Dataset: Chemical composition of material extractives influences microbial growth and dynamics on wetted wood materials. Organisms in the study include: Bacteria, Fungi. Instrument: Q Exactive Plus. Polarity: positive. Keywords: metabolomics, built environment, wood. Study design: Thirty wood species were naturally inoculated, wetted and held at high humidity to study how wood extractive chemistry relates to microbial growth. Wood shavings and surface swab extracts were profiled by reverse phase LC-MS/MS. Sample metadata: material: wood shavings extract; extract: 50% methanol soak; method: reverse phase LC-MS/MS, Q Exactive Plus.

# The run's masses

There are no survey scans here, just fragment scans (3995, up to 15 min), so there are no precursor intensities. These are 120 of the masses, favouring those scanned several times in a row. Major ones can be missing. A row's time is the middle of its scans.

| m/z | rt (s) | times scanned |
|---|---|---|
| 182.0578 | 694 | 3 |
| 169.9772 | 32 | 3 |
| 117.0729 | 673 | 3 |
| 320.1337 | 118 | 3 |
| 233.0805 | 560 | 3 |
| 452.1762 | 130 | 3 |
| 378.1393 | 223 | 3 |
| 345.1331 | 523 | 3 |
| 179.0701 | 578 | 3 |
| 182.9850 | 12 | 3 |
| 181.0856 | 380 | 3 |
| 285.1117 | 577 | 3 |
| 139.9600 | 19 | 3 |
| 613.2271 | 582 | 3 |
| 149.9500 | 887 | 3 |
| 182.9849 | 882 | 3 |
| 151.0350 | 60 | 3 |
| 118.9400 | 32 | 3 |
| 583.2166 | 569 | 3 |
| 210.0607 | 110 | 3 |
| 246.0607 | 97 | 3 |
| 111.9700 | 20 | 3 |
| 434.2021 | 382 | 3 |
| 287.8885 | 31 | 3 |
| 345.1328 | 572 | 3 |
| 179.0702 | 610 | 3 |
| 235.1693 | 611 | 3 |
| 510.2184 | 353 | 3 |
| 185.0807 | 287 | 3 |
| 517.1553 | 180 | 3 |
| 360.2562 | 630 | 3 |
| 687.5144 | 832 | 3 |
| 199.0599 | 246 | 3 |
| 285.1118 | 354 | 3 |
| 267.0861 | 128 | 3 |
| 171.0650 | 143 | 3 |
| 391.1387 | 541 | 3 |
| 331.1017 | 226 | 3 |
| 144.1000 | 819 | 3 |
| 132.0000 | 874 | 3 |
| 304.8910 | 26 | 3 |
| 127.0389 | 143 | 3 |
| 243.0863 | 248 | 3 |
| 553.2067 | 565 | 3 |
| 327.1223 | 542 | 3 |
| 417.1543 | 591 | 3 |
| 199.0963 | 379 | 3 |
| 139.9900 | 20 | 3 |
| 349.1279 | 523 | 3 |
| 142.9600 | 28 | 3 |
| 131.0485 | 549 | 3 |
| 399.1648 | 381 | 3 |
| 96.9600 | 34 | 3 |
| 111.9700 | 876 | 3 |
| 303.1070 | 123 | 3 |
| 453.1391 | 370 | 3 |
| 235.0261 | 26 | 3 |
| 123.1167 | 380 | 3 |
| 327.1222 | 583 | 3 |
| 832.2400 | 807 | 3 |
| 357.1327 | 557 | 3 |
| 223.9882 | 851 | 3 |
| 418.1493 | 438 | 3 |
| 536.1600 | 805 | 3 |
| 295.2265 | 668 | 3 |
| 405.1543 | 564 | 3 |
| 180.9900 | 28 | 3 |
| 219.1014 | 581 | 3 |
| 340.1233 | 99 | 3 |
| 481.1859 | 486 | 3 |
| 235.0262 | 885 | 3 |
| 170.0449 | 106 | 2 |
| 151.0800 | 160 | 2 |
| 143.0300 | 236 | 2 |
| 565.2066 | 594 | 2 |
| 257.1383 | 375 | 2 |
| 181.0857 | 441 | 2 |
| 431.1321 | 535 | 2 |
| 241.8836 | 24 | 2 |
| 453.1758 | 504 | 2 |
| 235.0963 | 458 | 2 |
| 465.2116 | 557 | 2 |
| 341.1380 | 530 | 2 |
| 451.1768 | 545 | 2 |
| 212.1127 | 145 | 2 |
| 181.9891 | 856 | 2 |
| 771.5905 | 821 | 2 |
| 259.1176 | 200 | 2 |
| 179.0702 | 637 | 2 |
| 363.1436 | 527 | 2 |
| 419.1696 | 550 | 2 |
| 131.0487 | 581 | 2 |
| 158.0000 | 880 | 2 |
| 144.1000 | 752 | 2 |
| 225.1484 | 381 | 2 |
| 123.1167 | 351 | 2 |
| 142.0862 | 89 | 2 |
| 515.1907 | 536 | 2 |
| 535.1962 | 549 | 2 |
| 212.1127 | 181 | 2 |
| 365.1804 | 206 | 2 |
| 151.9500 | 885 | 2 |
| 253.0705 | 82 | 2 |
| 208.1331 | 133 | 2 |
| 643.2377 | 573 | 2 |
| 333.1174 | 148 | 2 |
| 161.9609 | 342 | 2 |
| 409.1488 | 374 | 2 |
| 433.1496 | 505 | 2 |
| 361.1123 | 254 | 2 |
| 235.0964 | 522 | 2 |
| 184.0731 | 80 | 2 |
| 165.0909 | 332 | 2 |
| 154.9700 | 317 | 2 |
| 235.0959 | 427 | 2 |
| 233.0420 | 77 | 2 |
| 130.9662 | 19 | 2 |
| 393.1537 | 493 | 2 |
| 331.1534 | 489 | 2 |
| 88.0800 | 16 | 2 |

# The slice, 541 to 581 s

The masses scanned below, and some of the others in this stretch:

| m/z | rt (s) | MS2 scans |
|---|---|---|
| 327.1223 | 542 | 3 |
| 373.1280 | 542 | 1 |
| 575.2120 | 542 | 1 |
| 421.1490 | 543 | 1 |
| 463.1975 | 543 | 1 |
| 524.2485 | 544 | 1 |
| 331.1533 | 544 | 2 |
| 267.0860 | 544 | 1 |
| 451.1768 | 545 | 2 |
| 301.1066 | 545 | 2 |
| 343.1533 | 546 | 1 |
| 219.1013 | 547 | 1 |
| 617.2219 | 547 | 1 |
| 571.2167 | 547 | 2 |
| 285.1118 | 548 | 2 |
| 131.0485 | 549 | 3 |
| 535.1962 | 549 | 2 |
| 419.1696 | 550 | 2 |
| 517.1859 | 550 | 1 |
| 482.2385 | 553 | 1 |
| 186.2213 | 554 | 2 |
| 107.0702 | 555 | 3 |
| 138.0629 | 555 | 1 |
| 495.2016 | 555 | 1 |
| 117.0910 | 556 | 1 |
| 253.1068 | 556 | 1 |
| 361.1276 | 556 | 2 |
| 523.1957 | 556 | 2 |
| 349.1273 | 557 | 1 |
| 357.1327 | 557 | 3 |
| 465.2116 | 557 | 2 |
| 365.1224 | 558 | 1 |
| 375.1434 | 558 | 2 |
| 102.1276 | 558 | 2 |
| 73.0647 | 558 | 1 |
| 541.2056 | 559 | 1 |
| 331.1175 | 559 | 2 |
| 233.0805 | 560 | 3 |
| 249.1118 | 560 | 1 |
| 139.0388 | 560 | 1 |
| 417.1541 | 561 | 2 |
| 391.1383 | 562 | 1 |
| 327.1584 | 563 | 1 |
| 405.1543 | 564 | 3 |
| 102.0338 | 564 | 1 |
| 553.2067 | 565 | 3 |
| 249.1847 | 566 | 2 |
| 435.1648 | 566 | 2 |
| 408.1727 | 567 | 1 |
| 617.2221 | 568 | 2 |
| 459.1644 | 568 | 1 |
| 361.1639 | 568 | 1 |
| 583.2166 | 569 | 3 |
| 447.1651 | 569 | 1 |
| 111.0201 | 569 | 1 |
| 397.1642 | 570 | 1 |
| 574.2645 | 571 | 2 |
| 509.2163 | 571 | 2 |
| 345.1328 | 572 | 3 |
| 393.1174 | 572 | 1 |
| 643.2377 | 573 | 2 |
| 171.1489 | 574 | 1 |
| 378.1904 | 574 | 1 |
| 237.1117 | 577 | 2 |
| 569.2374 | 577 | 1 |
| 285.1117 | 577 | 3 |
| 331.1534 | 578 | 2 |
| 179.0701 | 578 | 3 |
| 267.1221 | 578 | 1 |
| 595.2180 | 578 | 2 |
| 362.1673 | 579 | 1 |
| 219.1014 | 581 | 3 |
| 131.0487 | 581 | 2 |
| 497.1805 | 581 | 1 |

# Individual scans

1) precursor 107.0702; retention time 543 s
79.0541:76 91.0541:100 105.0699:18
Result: C4H11O3+; most likely C4H10O3 as [M+H]+. No structure assigned. Much of the strong signal is not assigned to this ion.

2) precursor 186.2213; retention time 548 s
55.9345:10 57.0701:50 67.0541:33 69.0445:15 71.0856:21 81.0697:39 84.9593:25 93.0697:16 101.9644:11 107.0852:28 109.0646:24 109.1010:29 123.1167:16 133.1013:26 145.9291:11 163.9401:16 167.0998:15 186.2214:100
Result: Ion formula C12H28N+; adduct and structure open.

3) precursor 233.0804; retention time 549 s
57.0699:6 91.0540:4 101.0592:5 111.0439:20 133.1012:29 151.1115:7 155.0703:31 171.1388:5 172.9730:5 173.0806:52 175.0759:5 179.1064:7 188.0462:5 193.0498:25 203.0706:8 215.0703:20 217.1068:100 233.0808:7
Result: Best ion formula, uncertain: C13H13O4+.

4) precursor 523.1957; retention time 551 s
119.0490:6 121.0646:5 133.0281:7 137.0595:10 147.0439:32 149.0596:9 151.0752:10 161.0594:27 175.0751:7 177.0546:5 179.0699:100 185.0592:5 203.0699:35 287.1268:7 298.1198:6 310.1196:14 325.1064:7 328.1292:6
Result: Ion formula C29H31O9+; adduct and structure open.
Peaks:
- 119.0490 C8H7O+
- 121.0646 C8H9O+
- 133.0281 C8H5O2+
- 137.0595 C8H9O2+
- 147.0439 C9H7O2+
- 149.0596 C9H9O2+
- 151.0752 C9H11O2+
- 161.0594 C10H9O2+
- 175.0751 C11H11O2+
- 177.0546 C10H9O3+
- 179.0699 C10H11O3+
- 185.0592 C12H9O2+
- 203.0699 C12H11O3+
- 287.1268 C17H19O4+
- 310.1196 C19H18O4+•
- 325.1064 C19H17O5+

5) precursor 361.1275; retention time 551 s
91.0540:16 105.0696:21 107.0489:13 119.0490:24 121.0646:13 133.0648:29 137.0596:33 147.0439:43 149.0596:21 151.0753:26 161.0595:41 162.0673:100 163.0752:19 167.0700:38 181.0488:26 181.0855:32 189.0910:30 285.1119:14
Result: C19H21O7+; most likely C19H20O7 as [M+H]+. No structure assigned.
Peaks:
- 91.0540 C7H7+
- 105.0696 C8H9+
- 107.0489 C7H7O+
- 119.0490 C8H7O+
- 121.0646 C8H9O+
- 133.0648 C9H9O+
- 137.0596 C8H9O2+
- 147.0439 C9H7O2+
- 149.0596 C9H9O2+
- 151.0753 C9H11O2+
- 161.0595 C10H9O2+
- 162.0673 C10H10O2+•
- 163.0752 C10H11O2+
- 167.0700 C9H11O3+
- 181.0488 C9H9O4+
- 181.0855 C10H13O3+
- 189.0910 C12H13O2+
- 285.1119 C17H17O4+

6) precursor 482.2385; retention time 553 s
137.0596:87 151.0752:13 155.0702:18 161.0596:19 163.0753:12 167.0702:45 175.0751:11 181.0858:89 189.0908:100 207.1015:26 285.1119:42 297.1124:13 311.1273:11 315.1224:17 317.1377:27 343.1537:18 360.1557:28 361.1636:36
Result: Tentatively COc1cc(C2Oc3c(OC)cc(CCCO)cc3C2CO)cc(OC)c1OC(CO)CO or a related isomer (C24H32O9, [M+NH4]+).
Peaks:
- 137.0596 C8H9O2+
- 151.0752 C9H11O2+
- 155.0702 C8H11O3+
- 161.0596 C10H9O2+
- 163.0753 C10H11O2+
- 167.0702 C9H11O3+
- 175.0751 C11H11O2+
- 181.0858 C10H13O3+
- 189.0908 C12H13O2+
- 207.1015 C12H15O3+
- 317.1377 C18H21O5+
- 360.1557 C20H24O6+•
- 361.1636 C20H25O6+
Possible structures for C24H32O9 [M+NH4]+ (probability):
- COc1cc(C2Oc3c(OC)cc(CCCO)cc3C2CO)cc(OC)c1OC(CO)CO: 0.24
- other: 0.76

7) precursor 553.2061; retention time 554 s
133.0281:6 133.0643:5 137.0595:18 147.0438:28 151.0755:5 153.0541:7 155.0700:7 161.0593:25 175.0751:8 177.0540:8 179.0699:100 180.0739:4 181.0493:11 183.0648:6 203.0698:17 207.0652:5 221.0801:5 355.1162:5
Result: Ion formula C30H33O10+; adduct and structure open.
Peaks:
- 133.0281 C8H5O2+
- 133.0643 C9H9O+
- 137.0595 C8H9O2+
- 147.0438 C9H7O2+
- 151.0755 C9H11O2+
- 153.0541 C8H9O3+
- 155.0700 C8H11O3+
- 161.0593 C10H9O2+
- 175.0751 C11H11O2+
- 177.0540 C10H9O3+
- 179.0699 C10H11O3+
- 181.0493 C9H9O4+
- 183.0648 C9H11O4+
- 203.0698 C12H11O3+
- 207.0652 C11H11O4+
- 221.0801 C12H13O4+
- 355.1162 C20H19O6+

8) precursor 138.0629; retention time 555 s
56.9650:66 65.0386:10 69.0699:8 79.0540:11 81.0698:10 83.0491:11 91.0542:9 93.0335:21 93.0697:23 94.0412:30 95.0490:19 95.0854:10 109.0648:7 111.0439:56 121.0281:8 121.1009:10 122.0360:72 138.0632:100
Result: Unknown.

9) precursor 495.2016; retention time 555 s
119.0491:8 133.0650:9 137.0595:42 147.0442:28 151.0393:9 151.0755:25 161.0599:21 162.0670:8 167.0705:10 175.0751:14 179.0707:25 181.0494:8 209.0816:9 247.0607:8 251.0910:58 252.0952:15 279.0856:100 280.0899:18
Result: Candidate ion formulas, none certain: C23H36NaO8S+ 0.19.

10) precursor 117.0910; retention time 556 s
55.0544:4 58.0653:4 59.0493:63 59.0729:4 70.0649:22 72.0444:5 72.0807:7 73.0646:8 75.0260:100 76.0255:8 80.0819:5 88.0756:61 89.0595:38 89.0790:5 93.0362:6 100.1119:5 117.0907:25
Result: The ion at 59.0493 would be the monomer if this is a proton-bound dimer. Losses from the precursor: C2H4 to 89.0595. By mass alone: 89.0595 C4H9O2+, 88.0756 C4H10NO+, 72.0807 C4H10N+, 70.0649 C4H8N+, 59.0493 C3H7O+. Possible markers: 89.0595 (polyethylene glycol unit), 70.0649 (proline immonium).

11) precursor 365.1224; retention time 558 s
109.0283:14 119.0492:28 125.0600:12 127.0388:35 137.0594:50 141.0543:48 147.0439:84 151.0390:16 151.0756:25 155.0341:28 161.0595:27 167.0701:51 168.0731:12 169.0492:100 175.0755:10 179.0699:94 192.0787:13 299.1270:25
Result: Candidate ion formulas, none certain: C18H21O8+ 0.84. Under C18H21O8+: fragments: 179.0699 C10H11O3+, 175.0755 C11H11O2+, 169.0492 C8H9O4+, 167.0701 C9H11O3+, 161.0595 C10H9O2+, 155.0341 C7H7O4+, 151.0756 C9H11O2+, 151.0390 C8H7O3+, 147.0439 C9H7O2+, 141.0543 C7H9O3+, 137.0594 C8H9O2+, 127.0388 C6H7O3+, 125.0600 C7H9O2+, 119.0492 C8H7O+, 109.0283 C6H5O2+.

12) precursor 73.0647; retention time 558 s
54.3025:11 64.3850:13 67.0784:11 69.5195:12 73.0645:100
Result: Ion formula C4H9O+; adduct and structure open. This scan alone may not settle the call.

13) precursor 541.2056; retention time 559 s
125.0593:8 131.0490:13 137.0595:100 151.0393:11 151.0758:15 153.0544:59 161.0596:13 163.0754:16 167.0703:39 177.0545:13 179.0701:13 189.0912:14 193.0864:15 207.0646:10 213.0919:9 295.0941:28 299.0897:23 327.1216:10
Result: Best ion formula, uncertain: C29H33O10+.
Peaks:
- 125.0593 C7H9O2+
- 131.0490 C9H7O+
- 137.0595 C8H9O2+
- 151.0393 C8H7O3+
- 151.0758 C9H11O2+
- 153.0544 C8H9O3+
- 161.0596 C10H9O2+
- 163.0754 C10H11O2+
- 167.0703 C9H11O3+
- 177.0545 C10H9O3+
- 179.0701 C10H11O3+
- 189.0912 C12H13O2+
- 193.0864 C11H13O3+
- 207.0646 C11H11O4+
- 213.0919 C14H13O2+
- 299.0897 C17H15O5+
- 327.1216 C19H19O5+

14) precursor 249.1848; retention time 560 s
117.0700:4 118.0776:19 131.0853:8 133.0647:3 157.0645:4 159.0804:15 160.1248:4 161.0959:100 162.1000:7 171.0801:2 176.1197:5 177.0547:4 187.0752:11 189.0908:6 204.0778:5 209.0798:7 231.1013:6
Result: C16H25O2+; most likely C16H24O2 as [M+H]+. No structure assigned.
Peaks:
- 118.0776 C9H10+•
- 131.0853 C10H11+
- 161.0959 C11H13O+

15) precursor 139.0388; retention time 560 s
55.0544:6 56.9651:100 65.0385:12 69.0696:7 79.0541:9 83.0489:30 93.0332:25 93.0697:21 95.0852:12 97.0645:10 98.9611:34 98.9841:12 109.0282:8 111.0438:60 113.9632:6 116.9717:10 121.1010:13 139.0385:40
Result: Ion formula C7H7O3+; adduct and structure open.

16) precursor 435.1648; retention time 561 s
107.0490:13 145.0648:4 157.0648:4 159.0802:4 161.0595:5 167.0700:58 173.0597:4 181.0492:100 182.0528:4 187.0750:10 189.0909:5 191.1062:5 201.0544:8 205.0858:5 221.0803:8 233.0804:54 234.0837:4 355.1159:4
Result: Tentatively Ciwujiatone, COc1cc(C(=O)C2COC(c3cc(OC)c(O)c(OC)c3)C2CO)cc(OC)c1O or a related isomer (C22H26O9, [M+H]+). Class: Furanoid lignans.
Peaks:
- 107.0490 C7H7O+
- 157.0648 C11H9O+
- 161.0595 C10H9O2+
- 167.0700 C9H11O3+
- 181.0492 C9H9O4+
- 187.0750 C12H11O2+
- 189.0909 C12H13O2+
- 191.1062 C12H15O2+
- 201.0544 C12H9O3+
- 205.0858 C12H13O3+
- 221.0803 C12H13O4+
- 233.0804 C13H13O4+
Possible structures for C22H26O9 [M+H]+ (probability):
- Ciwujiatone, COc1cc(C(=O)C2COC(c3cc(OC)c(O)c(OC)c3)C2CO)cc(OC)c1O: 0.45
- COc1cc(C2OCC3C2COC3(O)c2cc(OC)c(O)c(OC)c2)cc(OC)c1O (in silico): 0.03
- other: 0.52

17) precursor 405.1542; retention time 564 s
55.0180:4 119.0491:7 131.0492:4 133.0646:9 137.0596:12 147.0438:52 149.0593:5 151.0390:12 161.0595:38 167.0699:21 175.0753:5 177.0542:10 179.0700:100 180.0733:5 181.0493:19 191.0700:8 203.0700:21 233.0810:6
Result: C21H25O8+; most likely C21H24O8 as [M+H]+. No structure assigned.
Peaks:
- 55.0180 C3H3O+
- 119.0491 C8H7O+
- 133.0646 C9H9O+
- 137.0596 C8H9O2+
- 147.0438 C9H7O2+
- 149.0593 C9H9O2+
- 151.0390 C8H7O3+
- 161.0595 C10H9O2+
- 167.0699 C9H11O3+
- 175.0753 C11H11O2+
- 177.0542 C10H9O3+
- 179.0700 C10H11O3+
- 181.0493 C9H9O4+
- 191.0700 C11H11O3+
- 203.0700 C12H11O3+
- 233.0810 C13H13O4+

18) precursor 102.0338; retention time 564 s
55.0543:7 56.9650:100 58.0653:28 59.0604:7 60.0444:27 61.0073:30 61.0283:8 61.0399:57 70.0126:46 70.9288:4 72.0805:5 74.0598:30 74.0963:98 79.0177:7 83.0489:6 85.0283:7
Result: No confident match or formula.

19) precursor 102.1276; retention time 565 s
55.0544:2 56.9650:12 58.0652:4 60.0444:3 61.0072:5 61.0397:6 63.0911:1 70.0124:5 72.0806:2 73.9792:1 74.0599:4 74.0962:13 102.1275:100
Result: Tentatively Triethylamine, CCN(CC)CC (C6H15N, [M+H]+).

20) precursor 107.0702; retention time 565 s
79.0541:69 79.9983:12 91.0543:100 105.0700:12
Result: C4H11O3+; most likely C4H10O3 as [M+H]+. No structure assigned. Much of the strong signal is not assigned to this ion.

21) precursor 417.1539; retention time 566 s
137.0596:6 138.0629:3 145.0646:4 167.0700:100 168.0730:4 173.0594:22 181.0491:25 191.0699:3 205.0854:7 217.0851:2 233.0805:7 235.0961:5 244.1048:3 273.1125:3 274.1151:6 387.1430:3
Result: Tentatively Ciwujiatone, COc1cc(C(=O)C2COC(c3cc(OC)c(O)c(OC)c3)C2CO)cc(OC)c1O (C22H26O9, [M+H-H2O]+). Class: Furanoid lignans.
Peaks:
- 137.0596 C8H9O2+
- 145.0646 C10H9O+
- 167.0700 C9H11O3+
- 173.0594 C11H9O2+
- 181.0491 C9H9O4+
- 205.0854 C12H13O3+
- 233.0805 C13H13O4+
- 235.0961 C13H15O4+
Possible structures for C22H26O9 [M+H-H2O]+ (probability):
- Ciwujiatone, COc1cc(C(=O)C2COC(c3cc(OC)c(O)c(OC)c3)C2CO)cc(OC)c1O: 0.57
- COc1cc(C2OCC3C2COC3(O)c2cc(OC)c(O)c(OC)c2)cc(OC)c1O (in silico): 0.03
- other: 0.40

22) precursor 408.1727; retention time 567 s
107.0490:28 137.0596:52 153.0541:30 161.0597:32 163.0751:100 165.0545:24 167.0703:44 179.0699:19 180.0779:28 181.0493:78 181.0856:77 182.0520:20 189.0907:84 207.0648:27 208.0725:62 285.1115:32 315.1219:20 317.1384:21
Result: Unknown.

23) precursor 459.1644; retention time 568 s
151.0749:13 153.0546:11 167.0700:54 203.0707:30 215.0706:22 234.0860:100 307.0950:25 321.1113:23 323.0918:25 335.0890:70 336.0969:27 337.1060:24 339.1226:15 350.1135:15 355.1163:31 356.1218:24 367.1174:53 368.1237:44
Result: Ion formula C24H27O9+; adduct and structure open.
Peaks:
- 151.0749 C9H11O2+
- 153.0546 C8H9O3+
- 167.0700 C9H11O3+
- 203.0707 C12H11O3+
- 215.0706 C13H11O3+
- 307.0950 C19H15O4+
- 321.1113 C20H17O4+
- 323.0918 C19H15O5+
- 337.1060 C20H17O5+
- 339.1226 C20H19O5+
- 350.1135 C21H18O5+•
- 355.1163 C20H19O6+
- 367.1174 C21H19O6+
- 368.1237 C21H20O6+•

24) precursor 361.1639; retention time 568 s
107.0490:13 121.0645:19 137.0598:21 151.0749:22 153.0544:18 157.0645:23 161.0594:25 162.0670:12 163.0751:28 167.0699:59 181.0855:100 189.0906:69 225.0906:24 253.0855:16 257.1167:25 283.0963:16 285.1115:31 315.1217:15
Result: Ion formula C20H25O6+; adduct and structure open.
Peaks:
- 107.0490 C7H7O+
- 121.0645 C8H9O+
- 137.0598 C8H9O2+
- 151.0749 C9H11O2+
- 153.0544 C8H9O3+
- 157.0645 C11H9O+
- 161.0594 C10H9O2+
- 162.0670 C10H10O2+•
- 163.0751 C10H11O2+
- 167.0699 C9H11O3+
- 181.0855 C10H13O3+
- 189.0906 C12H13O2+
- 225.0906 C15H13O2+
- 257.1167 C16H17O3+
- 283.0963 C17H15O4+
- 285.1115 C17H17O4+
- 315.1217 C18H19O5+

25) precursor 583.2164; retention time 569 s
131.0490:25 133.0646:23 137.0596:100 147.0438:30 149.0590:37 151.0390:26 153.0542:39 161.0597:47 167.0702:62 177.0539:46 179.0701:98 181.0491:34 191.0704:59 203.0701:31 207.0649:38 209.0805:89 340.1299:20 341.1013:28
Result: Ion formula C31H35O11+; adduct and structure open.
Peaks:
- 131.0490 C9H7O+
- 133.0646 C9H9O+
- 137.0596 C8H9O2+
- 147.0438 C9H7O2+
- 149.0590 C9H9O2+
- 151.0390 C8H7O3+
- 153.0542 C8H9O3+
- 161.0597 C10H9O2+
- 167.0702 C9H11O3+
- 177.0539 C10H9O3+
- 179.0701 C10H11O3+
- 181.0491 C9H9O4+
- 191.0704 C11H11O3+
- 203.0701 C12H11O3+
- 207.0649 C11H11O4+
- 209.0805 C11H13O4+
- 340.1299 C20H20O5+•
- 341.1013 C19H17O6+

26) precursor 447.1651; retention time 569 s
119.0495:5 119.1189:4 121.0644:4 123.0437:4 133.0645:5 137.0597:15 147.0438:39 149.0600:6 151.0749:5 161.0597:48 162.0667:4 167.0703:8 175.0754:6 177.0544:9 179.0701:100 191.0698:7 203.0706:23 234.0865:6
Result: Best ion formula, uncertain: C23H27O9+.
Peaks:
- 119.0495 C8H7O+
- 123.0437 C7H7O2+
- 133.0645 C9H9O+
- 137.0597 C8H9O2+
- 147.0438 C9H7O2+
- 149.0600 C9H9O2+
- 151.0749 C9H11O2+
- 161.0597 C10H9O2+
- 167.0703 C9H11O3+
- 175.0754 C11H11O2+
- 177.0544 C10H9O3+
- 179.0701 C10H11O3+
- 191.0698 C11H11O3+
- 203.0706 C12H11O3+

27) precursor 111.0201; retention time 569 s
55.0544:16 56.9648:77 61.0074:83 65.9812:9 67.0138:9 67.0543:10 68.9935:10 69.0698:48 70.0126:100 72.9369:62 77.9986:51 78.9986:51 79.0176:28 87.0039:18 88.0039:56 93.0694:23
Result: Unknown.

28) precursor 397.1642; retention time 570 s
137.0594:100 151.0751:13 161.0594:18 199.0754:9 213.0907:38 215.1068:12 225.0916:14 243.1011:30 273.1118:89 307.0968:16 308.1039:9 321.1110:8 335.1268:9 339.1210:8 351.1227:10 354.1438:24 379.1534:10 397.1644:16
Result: Ion formula C23H25O6+; adduct and structure open.
Peaks:
- 137.0594 C8H9O2+
- 151.0751 C9H11O2+
- 161.0594 C10H9O2+
- 199.0754 C13H11O2+
- 213.0907 C14H13O2+
- 215.1068 C14H15O2+
- 225.0916 C15H13O2+
- 243.1011 C15H15O3+
- 273.1118 C16H17O4+
- 307.0968 C19H15O4+
- 321.1110 C20H17O4+
- 335.1268 C21H19O4+
- 339.1210 C20H19O5+
- 351.1227 C21H19O5+
- 354.1438 C21H22O5+•
- 379.1534 C23H23O5+
- 397.1644 C23H25O6+ (precursor)

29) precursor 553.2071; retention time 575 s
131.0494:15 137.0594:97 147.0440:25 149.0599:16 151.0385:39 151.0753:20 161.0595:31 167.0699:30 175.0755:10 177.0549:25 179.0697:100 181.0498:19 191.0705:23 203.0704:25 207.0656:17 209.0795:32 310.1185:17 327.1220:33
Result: Ion formula C30H33O10+; adduct and structure open.
Peaks:
- 131.0494 C9H7O+
- 137.0594 C8H9O2+
- 147.0440 C9H7O2+
- 149.0599 C9H9O2+
- 151.0385 C8H7O3+
- 151.0753 C9H11O2+
- 161.0595 C10H9O2+
- 167.0699 C9H11O3+
- 175.0755 C11H11O2+
- 177.0549 C10H9O3+
- 179.0697 C10H11O3+
- 181.0498 C9H9O4+
- 191.0705 C11H11O3+
- 203.0704 C12H11O3+
- 207.0656 C11H11O4+
- 209.0795 C11H13O4+
- 310.1185 C19H18O4+•
- 327.1220 C19H19O5+

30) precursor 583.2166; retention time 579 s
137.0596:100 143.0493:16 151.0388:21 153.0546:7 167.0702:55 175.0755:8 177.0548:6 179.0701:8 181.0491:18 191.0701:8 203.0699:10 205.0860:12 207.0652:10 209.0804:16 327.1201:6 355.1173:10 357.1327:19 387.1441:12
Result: Ion formula C31H35O11+; adduct and structure open.
Peaks:
- 137.0596 C8H9O2+
- 143.0493 C10H7O+
- 151.0388 C8H7O3+
- 153.0546 C8H9O3+
- 167.0702 C9H11O3+
- 175.0755 C11H11O2+
- 177.0548 C10H9O3+
- 179.0701 C10H11O3+
- 181.0491 C9H9O4+
- 191.0701 C11H11O3+
- 203.0699 C12H11O3+
- 205.0860 C12H13O3+
- 207.0652 C11H11O4+
- 209.0804 C11H13O4+
- 355.1173 C20H19O6+
- 357.1327 C20H21O6+
- 387.1441 C21H23O7+

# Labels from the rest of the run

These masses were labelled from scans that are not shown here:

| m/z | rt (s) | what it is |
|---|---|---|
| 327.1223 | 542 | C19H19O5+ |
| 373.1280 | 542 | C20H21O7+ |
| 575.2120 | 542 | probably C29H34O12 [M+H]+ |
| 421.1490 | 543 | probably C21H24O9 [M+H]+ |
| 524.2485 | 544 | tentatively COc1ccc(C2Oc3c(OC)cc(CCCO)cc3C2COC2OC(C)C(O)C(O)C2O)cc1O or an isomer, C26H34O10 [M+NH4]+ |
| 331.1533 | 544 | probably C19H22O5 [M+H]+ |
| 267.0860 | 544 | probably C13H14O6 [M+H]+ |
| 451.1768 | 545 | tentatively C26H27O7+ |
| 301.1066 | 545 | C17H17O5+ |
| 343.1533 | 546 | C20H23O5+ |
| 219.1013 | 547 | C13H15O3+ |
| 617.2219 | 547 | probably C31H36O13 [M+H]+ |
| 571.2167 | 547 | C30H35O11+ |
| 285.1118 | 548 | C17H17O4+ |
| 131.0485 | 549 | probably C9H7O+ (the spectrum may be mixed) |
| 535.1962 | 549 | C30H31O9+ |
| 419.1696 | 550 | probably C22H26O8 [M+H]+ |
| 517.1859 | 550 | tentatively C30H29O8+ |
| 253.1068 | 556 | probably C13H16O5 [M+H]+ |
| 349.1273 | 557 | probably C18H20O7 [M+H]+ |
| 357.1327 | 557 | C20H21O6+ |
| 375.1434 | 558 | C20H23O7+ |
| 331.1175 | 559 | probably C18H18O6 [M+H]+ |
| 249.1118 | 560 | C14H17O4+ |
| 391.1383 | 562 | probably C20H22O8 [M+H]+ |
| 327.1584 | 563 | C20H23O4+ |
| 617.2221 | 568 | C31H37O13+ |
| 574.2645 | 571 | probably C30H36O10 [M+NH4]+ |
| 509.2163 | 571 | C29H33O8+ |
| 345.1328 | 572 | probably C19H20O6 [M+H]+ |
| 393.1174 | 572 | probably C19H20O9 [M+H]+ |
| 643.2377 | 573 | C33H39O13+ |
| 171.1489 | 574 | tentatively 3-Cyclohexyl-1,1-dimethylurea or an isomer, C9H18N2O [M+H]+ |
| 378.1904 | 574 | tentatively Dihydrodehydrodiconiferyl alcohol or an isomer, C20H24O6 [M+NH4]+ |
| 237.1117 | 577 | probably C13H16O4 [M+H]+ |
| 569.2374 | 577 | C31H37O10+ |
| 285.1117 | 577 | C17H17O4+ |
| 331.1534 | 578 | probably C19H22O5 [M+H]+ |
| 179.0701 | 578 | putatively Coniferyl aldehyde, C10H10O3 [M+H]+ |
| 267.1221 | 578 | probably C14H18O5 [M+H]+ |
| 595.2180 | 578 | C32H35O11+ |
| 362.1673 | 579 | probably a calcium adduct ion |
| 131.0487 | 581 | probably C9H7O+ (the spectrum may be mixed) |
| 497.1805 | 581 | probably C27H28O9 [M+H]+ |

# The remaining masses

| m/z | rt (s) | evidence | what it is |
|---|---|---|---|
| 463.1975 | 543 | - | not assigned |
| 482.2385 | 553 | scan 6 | tentatively COc1cc(C2Oc3c(OC)cc(CCCO)cc3C2CO)cc(OC)c1OC(CO)CO or an isomer, C24H32O9 [M+NH4]+ |
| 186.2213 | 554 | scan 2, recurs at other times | probably C12H28N+ (perhaps background, or a peak's tail) |
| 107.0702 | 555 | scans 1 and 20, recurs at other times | probably C4H10O3 [M+H]+ (the spectrum may be mixed) (perhaps background, or a peak's tail) |
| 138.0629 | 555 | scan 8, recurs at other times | not assigned (perhaps background, or a peak's tail) |
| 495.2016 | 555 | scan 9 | not assigned |
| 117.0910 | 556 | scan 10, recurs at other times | not assigned (perhaps background, or a peak's tail) |
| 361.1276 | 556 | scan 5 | probably C19H20O7 [M+H]+ |
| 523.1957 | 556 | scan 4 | C29H31O9+ |
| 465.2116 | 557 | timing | probably [M+H]+ of the molecule that gives 482.2385 (C24H32O9) |
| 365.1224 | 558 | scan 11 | not assigned |
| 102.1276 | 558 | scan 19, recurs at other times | tentatively Triethylamine, C6H15N [M+H]+, usually a lab contaminant (perhaps background, or a peak's tail) |
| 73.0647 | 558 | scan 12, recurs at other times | probably C4H9O+ (perhaps background, or a peak's tail) |
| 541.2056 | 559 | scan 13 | tentatively C29H33O10+ |
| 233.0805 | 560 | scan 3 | tentatively C13H13O4+ |
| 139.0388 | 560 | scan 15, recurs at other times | probably C7H7O3+ (perhaps background, or a peak's tail) |
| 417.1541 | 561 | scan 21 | tentatively Ciwujiatone, C22H26O9 [M+H-H2O]+ |
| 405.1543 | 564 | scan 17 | probably C21H24O8 [M+H]+ |
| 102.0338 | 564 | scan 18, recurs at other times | not assigned (perhaps background, or a peak's tail) |
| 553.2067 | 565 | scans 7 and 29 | C30H33O10+ |
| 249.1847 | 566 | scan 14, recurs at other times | probably C16H24O2 [M+H]+ (perhaps background, or a peak's tail) |
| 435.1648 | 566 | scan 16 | tentatively Ciwujiatone or an isomer, C22H26O9 [M+H]+ |
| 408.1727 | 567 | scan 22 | not assigned |
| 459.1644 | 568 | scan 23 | C24H27O9+ |
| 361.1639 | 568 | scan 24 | C20H25O6+ |
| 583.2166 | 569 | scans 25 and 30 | C31H35O11+ |
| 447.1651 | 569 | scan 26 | tentatively C23H27O9+ |
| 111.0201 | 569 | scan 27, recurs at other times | not assigned (perhaps background, or a peak's tail) |
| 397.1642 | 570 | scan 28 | C23H25O6+ |
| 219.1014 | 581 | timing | probably [M+H-H2O]+ of the molecule that gives 237.1117 (C13H16O4) |

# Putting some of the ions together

- At 553 s, 2 masses probably come from one molecule, tentatively COc1cc(C2Oc3c(OC)cc(CCCO)cc3C2CO)cc(OC)c1OC(CO)CO or an isomer (C24H32O9): 482.2385 [M+NH4]+ and 465.2116 [M+H]+.
- At 577 s, 2 masses probably come from one molecule, C13H16O4: 237.1117 [M+H]+ and 219.1014 [M+H-H2O]+.